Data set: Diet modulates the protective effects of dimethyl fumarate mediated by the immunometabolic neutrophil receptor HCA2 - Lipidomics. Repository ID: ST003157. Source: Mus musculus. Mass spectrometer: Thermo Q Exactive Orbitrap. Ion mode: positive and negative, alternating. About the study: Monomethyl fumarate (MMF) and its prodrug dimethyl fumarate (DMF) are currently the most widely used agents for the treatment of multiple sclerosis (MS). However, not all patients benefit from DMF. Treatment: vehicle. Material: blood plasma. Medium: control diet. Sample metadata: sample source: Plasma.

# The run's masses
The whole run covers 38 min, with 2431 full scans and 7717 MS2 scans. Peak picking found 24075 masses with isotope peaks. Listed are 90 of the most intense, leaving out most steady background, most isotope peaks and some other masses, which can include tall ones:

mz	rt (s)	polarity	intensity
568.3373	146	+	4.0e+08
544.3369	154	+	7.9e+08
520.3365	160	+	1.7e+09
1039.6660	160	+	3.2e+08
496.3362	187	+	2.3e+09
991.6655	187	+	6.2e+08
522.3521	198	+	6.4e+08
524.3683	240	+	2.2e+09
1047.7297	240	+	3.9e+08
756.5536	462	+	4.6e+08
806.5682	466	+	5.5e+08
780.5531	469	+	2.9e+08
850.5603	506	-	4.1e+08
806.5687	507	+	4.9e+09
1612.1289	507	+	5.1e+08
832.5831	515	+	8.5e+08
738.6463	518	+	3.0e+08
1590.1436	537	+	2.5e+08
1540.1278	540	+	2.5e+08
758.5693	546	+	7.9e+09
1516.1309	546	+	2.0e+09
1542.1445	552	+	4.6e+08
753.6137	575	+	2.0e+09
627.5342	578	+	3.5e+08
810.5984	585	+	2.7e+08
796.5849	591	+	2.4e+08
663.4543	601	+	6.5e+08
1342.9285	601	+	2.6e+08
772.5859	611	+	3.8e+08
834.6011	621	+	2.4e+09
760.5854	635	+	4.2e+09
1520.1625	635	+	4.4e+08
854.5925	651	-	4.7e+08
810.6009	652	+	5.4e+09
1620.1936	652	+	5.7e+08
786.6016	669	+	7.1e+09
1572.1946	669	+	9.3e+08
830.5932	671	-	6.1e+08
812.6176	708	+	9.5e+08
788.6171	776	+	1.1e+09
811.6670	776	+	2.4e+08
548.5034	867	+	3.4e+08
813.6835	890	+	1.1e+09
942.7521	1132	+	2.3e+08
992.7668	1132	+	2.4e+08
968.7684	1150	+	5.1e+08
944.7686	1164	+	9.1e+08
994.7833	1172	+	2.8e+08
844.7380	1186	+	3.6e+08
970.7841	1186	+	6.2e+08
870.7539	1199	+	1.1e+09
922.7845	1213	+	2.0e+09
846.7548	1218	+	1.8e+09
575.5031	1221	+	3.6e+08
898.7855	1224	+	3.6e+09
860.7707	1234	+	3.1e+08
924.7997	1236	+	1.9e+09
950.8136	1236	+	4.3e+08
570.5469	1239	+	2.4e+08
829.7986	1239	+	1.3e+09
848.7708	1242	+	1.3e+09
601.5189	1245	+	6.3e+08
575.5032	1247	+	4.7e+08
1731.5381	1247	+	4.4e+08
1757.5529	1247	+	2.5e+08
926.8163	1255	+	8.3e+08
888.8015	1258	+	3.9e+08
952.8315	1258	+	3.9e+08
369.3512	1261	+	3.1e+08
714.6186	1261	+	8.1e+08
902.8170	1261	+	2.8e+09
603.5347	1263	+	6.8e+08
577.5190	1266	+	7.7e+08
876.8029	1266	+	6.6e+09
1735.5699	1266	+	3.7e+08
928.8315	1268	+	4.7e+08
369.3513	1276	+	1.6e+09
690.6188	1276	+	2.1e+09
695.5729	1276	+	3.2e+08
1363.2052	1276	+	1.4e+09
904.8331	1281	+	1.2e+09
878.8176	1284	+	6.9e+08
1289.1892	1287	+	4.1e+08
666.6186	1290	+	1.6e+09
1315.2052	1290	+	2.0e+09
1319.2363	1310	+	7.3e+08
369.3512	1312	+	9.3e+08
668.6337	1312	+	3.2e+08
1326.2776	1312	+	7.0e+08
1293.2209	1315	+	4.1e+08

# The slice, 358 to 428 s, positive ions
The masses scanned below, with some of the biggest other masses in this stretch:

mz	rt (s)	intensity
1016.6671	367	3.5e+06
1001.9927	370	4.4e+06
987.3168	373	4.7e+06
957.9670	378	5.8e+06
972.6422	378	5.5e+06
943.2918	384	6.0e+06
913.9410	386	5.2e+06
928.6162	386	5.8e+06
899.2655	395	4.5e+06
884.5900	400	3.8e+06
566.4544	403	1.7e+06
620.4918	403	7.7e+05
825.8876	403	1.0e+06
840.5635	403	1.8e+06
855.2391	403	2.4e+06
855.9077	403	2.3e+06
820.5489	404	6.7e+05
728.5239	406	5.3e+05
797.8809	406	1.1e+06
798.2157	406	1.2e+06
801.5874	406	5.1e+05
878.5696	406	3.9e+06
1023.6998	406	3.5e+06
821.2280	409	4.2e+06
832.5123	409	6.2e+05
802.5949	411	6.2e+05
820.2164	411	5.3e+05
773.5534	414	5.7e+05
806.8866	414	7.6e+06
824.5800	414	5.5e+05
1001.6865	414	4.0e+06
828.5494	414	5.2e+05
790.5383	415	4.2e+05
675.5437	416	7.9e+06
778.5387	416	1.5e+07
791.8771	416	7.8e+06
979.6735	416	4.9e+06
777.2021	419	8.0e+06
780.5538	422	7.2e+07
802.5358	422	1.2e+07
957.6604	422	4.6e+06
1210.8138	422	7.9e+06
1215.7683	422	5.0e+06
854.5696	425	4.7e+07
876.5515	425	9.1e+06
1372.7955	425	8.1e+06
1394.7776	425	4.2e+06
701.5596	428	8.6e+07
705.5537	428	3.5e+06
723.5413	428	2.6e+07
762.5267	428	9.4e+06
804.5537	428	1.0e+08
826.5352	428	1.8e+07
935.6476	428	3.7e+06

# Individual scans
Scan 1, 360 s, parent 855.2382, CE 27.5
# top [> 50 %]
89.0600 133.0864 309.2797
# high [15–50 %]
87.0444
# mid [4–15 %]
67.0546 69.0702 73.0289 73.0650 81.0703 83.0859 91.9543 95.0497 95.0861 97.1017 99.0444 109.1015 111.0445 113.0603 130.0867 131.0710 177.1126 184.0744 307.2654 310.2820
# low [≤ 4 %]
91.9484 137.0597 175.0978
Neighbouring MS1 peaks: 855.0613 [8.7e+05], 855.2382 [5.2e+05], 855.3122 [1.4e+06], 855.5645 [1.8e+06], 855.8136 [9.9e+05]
Low-mass fragments fit 95.0861 C7H11+, 89.0600 C4H9O2+, 87.0444 C4H7O2+, 81.0703 C6H9+, 73.0289 C3H5O2+, 69.0702 C5H9+, 67.0546 C5H7+. The spectrum may be mixed.

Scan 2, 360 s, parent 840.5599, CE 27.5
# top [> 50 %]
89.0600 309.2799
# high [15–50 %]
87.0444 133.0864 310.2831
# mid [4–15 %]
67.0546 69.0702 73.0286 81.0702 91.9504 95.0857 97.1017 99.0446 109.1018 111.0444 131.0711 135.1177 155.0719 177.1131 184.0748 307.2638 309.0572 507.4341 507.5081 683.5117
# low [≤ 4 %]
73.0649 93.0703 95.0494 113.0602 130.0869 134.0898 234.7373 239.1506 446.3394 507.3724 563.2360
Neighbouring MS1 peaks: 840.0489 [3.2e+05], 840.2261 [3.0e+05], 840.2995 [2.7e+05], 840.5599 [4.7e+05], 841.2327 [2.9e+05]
Low-mass fragments fit 135.1177 C10H15+, 109.1018 C8H13+, 95.0857 C7H11+, 89.0600 C4H9O2+, 87.0444 C4H7O2+, 81.0702 C6H9+, 73.0286 C3H5O2+, 69.0702 C5H9+, 67.0546 C5H7+. The spectrum may be mixed.

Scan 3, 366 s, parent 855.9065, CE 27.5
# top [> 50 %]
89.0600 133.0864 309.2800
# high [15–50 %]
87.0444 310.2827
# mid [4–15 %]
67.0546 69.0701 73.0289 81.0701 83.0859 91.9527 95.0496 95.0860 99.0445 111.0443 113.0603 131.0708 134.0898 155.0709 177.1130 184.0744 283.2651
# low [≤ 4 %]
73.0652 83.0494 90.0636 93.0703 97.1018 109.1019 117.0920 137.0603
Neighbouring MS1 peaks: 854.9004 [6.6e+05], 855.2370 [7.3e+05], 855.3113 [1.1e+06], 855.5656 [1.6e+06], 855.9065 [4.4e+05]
Low-mass fragments fit 95.0860 C7H11+, 89.0600 C4H9O2+, 87.0444 C4H7O2+, 83.0859 C6H11+, 81.0701 C6H9+, 73.0289 C3H5O2+, 69.0701 C5H9+. The spectrum may be mixed.

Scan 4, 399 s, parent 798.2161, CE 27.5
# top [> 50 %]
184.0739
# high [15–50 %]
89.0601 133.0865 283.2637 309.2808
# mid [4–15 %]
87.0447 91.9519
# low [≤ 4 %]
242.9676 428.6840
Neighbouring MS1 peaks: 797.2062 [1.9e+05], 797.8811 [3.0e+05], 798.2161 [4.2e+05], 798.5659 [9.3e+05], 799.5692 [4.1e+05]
Low-mass fragments fit 89.0601 C4H9O2+, 87.0447 C4H7O2+. The spectrum may be mixed.

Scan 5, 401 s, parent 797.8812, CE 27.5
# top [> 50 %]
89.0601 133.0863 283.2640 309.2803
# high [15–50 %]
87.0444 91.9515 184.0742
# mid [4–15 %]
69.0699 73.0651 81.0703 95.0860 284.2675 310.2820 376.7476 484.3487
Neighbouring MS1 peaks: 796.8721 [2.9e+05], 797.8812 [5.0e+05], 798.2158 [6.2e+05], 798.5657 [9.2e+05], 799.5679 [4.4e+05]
Low-mass fragments fit 95.0860 C7H11+, 89.0601 C4H9O2+, 87.0444 C4H7O2+, 81.0703 C6H9+, 69.0699 C5H9+. The spectrum may be mixed.

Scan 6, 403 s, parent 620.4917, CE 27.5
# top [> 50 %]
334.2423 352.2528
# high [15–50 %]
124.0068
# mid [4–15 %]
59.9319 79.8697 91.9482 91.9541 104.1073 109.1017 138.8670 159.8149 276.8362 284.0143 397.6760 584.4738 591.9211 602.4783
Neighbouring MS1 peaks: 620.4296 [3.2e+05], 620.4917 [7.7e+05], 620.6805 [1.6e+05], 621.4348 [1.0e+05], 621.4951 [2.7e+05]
C34H70NO6S+; most likely C34H69NO6S as [M+H]+. No structure assigned. (p = 0.92). Likely class: Fatty Acyls.
Annotated peaks:
- 104.1073 C5H14NO+
- 109.1017 C8H13+
- 124.0068 C2H6NO3S+
- 334.2423 C17H36NO3S+
- 352.2528 C17H38NO4S+
- 584.4738 C34H66NO4S+ loss of 2 H2O
- 602.4783 C34H68NO5S+ loss of H2O

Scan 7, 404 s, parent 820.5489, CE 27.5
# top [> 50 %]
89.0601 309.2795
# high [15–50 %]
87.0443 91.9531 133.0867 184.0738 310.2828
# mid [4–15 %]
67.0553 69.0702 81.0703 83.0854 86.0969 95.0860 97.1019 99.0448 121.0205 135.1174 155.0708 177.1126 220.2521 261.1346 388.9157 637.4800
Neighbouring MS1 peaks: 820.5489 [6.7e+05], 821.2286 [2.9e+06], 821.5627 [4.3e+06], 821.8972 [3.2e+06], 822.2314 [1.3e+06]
Probably PC 36:4;O, C44H80NO9P, as [M+Na]+. Another ion of the same compound would help confirm this. (p = 0.88).
Annotated peaks:
- 67.0553 C5H7+
- 69.0702 C5H9+
- 81.0703 C6H9+
- 83.0854 C6H11+
- 86.0969 C5H12N+
- 87.0443 C4H7O2+
- 95.0860 C7H11+
- 97.1019 C7H13+
- 99.0448 C5H7O2+
- 135.1174 C10H15+
- 155.0708 C8H11O3+
- 261.1346 C12H21O6+

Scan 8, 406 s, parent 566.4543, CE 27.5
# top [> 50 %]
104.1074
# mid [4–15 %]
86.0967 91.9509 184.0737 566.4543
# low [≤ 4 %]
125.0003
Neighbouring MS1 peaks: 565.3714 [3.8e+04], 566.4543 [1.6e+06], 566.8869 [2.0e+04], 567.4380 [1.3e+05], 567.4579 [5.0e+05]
Composition C30H65NO6P+; not identified further. (p = 1.00). Likely class: Glycerophospholipids.
Annotated peaks:
- 86.0967 C5H12N+
- 104.1074 C5H14NO+
- 184.0737 C5H15NO4P+
- 566.4543 C30H65NO6P+ (precursor)

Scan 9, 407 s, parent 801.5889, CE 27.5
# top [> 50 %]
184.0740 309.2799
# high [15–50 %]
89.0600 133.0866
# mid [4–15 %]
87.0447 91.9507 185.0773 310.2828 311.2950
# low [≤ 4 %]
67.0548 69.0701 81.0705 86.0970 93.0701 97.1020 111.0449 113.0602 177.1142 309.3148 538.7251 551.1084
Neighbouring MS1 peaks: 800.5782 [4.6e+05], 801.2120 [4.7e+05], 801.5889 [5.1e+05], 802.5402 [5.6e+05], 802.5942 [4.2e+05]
A weak lead: PC 36:3;O, C44H82NO9P, [M+H]+. The selected precursor is its M+1 isotope peak. (p = 0.65) The spectrum may be mixed.

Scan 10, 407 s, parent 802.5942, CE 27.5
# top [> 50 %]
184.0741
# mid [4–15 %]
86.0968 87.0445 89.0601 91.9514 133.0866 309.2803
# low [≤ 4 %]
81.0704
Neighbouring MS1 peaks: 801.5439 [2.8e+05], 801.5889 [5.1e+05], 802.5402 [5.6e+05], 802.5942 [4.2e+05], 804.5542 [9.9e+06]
Probably PC 36:2;O, C44H84NO9P, as [M+H]+. (p = 0.87) The spectrum may be mixed.
Annotated peaks:
- 86.0968 C5H12N+
- 87.0445 C4H7O2+
- 184.0741 C5H15NO4P+
- 309.2803 C20H37O2+

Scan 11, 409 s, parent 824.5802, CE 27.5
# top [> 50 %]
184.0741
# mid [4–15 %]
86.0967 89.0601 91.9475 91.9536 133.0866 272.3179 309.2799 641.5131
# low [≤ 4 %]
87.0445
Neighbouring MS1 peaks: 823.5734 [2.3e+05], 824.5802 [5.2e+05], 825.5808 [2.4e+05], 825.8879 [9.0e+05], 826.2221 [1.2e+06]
Comes out with scan 10, and the two masses fit one molecule, C44H84NO9P, as [M+H]+ there and [M+Na]+ here. The ion is then C44H84NNaO9P+.
Annotated peaks:
- 86.0967 C5H12N+

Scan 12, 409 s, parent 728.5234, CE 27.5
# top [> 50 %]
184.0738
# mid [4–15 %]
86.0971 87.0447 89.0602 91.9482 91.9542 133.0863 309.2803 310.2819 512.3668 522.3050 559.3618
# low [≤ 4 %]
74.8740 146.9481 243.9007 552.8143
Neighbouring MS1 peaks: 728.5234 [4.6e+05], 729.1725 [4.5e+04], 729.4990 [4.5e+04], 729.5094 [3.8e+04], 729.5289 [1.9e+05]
[M+H]+ of PC 32:3, C40H74NO8P (rule-based lipid annotation).
Annotated peaks:
- 86.0971 C5H12N+
- 87.0447 C4H7O2+
- 184.0738 C5H15NO4P+
- 309.2803 C20H37O2+

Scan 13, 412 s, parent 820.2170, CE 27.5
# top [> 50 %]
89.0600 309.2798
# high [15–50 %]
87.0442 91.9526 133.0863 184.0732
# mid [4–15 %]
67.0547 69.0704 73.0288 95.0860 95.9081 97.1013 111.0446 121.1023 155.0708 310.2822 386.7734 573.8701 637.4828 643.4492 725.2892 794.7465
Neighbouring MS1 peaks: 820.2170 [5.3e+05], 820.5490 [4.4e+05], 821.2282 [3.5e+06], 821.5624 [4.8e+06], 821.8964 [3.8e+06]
Low-mass fragments fit 121.1023 C9H13+, 97.1013 C7H13+, 95.0860 C7H11+, 89.0600 C4H9O2+, 87.0442 C4H7O2+, 73.0288 C3H5O2+, 69.0704 C5H9+, 67.0547 C5H7+. The spectrum may be mixed.

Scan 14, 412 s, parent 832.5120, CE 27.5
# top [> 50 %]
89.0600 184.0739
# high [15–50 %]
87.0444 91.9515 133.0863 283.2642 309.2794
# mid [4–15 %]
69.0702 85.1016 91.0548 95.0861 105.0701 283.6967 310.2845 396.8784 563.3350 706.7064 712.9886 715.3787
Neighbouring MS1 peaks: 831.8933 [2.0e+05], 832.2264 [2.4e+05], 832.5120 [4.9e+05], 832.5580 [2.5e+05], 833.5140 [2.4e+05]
C46H75NO10P+; most likely C46H74NO10P as [M+H]+. No structure assigned. (p = 0.71) The spectrum may be mixed.
Annotated peaks:
- 69.0702 C5H9+
- 85.1016 C6H13+
- 87.0444 C4H7O2+
- 91.0548 C7H7+
- 95.0861 C7H11+
- 105.0701 C8H9+
- 184.0739 C5H15NO4P+
- 283.2642 C18H35O2+
- 309.2794 C20H37O2+

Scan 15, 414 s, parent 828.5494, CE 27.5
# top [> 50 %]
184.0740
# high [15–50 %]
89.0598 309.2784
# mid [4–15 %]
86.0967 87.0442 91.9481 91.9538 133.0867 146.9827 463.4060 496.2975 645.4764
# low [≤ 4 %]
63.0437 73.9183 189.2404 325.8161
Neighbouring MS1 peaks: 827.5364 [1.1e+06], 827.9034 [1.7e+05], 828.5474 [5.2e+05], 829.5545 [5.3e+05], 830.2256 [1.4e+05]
C48H79NO8P+; most likely C48H80NO9P as [M+H-H2O]+. No structure assigned. (p = 0.71).
Annotated peaks:
- 86.0967 C5H12N+
- 87.0442 C4H7O2+
- 184.0740 C5H15NO4P+
- 309.2784 C20H37O2+
- 496.2975 C30H43NO3P+

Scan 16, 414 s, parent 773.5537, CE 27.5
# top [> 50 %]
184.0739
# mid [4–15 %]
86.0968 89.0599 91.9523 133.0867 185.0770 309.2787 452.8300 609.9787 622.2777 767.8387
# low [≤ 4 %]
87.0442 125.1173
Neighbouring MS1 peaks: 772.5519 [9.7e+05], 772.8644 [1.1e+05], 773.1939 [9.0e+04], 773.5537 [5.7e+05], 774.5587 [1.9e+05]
Probably PC 34:3;O, C42H78NO9P, as [M+H]+. The selected precursor is its M+1 isotope peak. (p = 0.70)

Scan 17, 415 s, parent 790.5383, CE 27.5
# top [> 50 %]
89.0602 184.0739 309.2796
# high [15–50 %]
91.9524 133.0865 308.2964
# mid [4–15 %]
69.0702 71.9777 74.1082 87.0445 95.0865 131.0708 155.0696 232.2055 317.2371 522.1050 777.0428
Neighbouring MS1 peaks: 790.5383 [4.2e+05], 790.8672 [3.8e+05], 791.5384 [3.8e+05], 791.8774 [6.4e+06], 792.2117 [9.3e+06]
C45H77NO8P+; most likely C45H78NO9P as [M+H-H2O]+. No structure assigned. (p = 0.76) Likely class: Glycerophospholipids. The spectrum may be mixed.
Annotated peaks:
- 69.0702 C5H9+
- 87.0445 C4H7O2+
- 95.0865 C7H11+
- 131.0708 C6H11O3+
- 155.0696 C8H11O3+
- 184.0739 C5H15NO4P+
- 232.2055 C16H26N+
- 308.2964 C20H38NO+
- 309.2796 C20H37O2+

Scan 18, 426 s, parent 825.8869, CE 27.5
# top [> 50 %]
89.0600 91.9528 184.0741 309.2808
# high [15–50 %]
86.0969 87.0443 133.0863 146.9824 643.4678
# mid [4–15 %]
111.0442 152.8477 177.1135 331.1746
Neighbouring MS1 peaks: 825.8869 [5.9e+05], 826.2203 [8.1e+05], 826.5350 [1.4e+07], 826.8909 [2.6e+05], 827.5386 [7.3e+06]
Low-mass fragments fit 89.0600 C4H9O2+, 87.0443 C4H7O2+, 86.0969 C5H12N+. The spectrum may be mixed.

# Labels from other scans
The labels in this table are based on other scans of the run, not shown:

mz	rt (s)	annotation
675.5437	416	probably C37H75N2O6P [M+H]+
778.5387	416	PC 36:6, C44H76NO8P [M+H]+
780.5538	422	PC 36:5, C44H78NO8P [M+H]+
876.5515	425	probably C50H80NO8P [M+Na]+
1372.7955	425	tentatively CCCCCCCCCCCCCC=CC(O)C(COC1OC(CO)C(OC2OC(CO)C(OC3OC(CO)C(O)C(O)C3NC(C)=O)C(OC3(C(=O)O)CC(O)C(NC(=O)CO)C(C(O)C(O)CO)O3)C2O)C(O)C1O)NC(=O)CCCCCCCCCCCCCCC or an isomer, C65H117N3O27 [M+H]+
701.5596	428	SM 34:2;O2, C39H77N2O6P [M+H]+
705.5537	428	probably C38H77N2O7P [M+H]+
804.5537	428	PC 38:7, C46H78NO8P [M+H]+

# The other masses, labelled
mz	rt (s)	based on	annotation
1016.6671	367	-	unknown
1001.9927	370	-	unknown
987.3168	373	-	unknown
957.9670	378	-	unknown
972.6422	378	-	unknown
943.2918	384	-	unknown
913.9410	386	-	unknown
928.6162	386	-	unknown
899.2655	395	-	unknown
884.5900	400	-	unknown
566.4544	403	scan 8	C30H65NO6P+
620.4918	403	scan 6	probably C34H69NO6S [M+H]+
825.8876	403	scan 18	unknown
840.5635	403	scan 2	unknown
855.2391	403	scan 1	unknown
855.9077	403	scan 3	unknown
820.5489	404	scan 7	likely PC 36:4;O, C44H80NO9P [M+Na]+
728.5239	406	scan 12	PC 32:3, C40H74NO8P [M+H]+
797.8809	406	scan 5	unknown
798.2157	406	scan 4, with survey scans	probably an isotope peak of 797.8809
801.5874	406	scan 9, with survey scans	probably an isotope peak of 800.5780
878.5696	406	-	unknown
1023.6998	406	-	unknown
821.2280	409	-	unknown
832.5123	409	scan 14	probably C46H74NO10P [M+H]+ (the spectrum may be mixed)
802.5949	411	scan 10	likely PC 36:2;O, C44H84NO9P [M+H]+ (the spectrum may be mixed)
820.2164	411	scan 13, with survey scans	probably an isotope peak of 819.8838
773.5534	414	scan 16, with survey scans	probably an isotope peak of 772.5525
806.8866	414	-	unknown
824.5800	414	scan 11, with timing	probably [M+Na]+ of the molecule that gives 802.5949 (likely PC 36:2;O)
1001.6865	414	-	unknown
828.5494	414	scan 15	probably C48H80NO9P [M+H-H2O]+
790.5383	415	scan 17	probably C45H78NO9P [M+H-H2O]+ (the spectrum may be mixed)
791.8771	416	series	likely a PEG-type polymer or detergent, in a series 44.026 Da apart in neutral mass
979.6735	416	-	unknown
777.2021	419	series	likely a PEG-type polymer or detergent, in a series 44.026 Da apart in neutral mass
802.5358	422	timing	probably [M+Na]+ of the molecule that gives 780.5538 (PC 36:5)
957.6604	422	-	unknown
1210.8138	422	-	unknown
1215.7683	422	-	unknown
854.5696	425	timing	probably [M+H]+ of the molecule that gives 876.5515 (C50H80NO8P)
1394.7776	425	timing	probably [M+Na]+ of the molecule that gives 1372.7955 (C65H117N3O27)
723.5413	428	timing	probably [M+Na]+ of the molecule that gives 701.5596 (SM 34:2;O2)
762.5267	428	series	likely a PEG-type polymer or detergent, in a series 44.026 Da apart in neutral mass
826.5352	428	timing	probably [M+Na]+ of the molecule that gives 804.5537 (PC 38:7)
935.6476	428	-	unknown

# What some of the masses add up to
- At 411 s, 2 masses probably come from one molecule, likely PC 36:2;O (C44H84NO9P): 802.5949 [M+H]+ and 824.5800 [M+Na]+.
- At 422 s, 2 masses probably come from one molecule, PC 36:5 (C44H78NO8P): 780.5538 [M+H]+ and 802.5358 [M+Na]+.
- At 425 s, 2 masses probably come from one molecule, tentatively CCCCCCCCCCCCCC=CC(O)C(COC1OC(CO)C(OC2OC(CO)C(OC3OC(CO)C(O)C(O)C3NC(C)=O)C(OC3(C(=O)O)CC(O)C(NC(=O)CO)C(C(O)C(O)CO)O3)C2O)C(O)C1O)NC(=O)CCCCCCCCCCCCCCC or an isomer (C65H117N3O27): 1372.7955 [M+H]+ and 1394.7776 [M+Na]+.
- At 425 s, 2 masses probably come from one molecule, C50H80NO8P: 876.5515 [M+Na]+ and 854.5696 [M+H]+.
- At 428 s, 2 masses probably come from one molecule, PC 38:7 (C46H78NO8P): 804.5537 [M+H]+ and 826.5352 [M+Na]+.
- At 428 s, 2 masses probably come from one molecule, SM 34:2;O2 (C39H77N2O6P): 701.5596 [M+H]+ and 723.5413 [M+Na]+.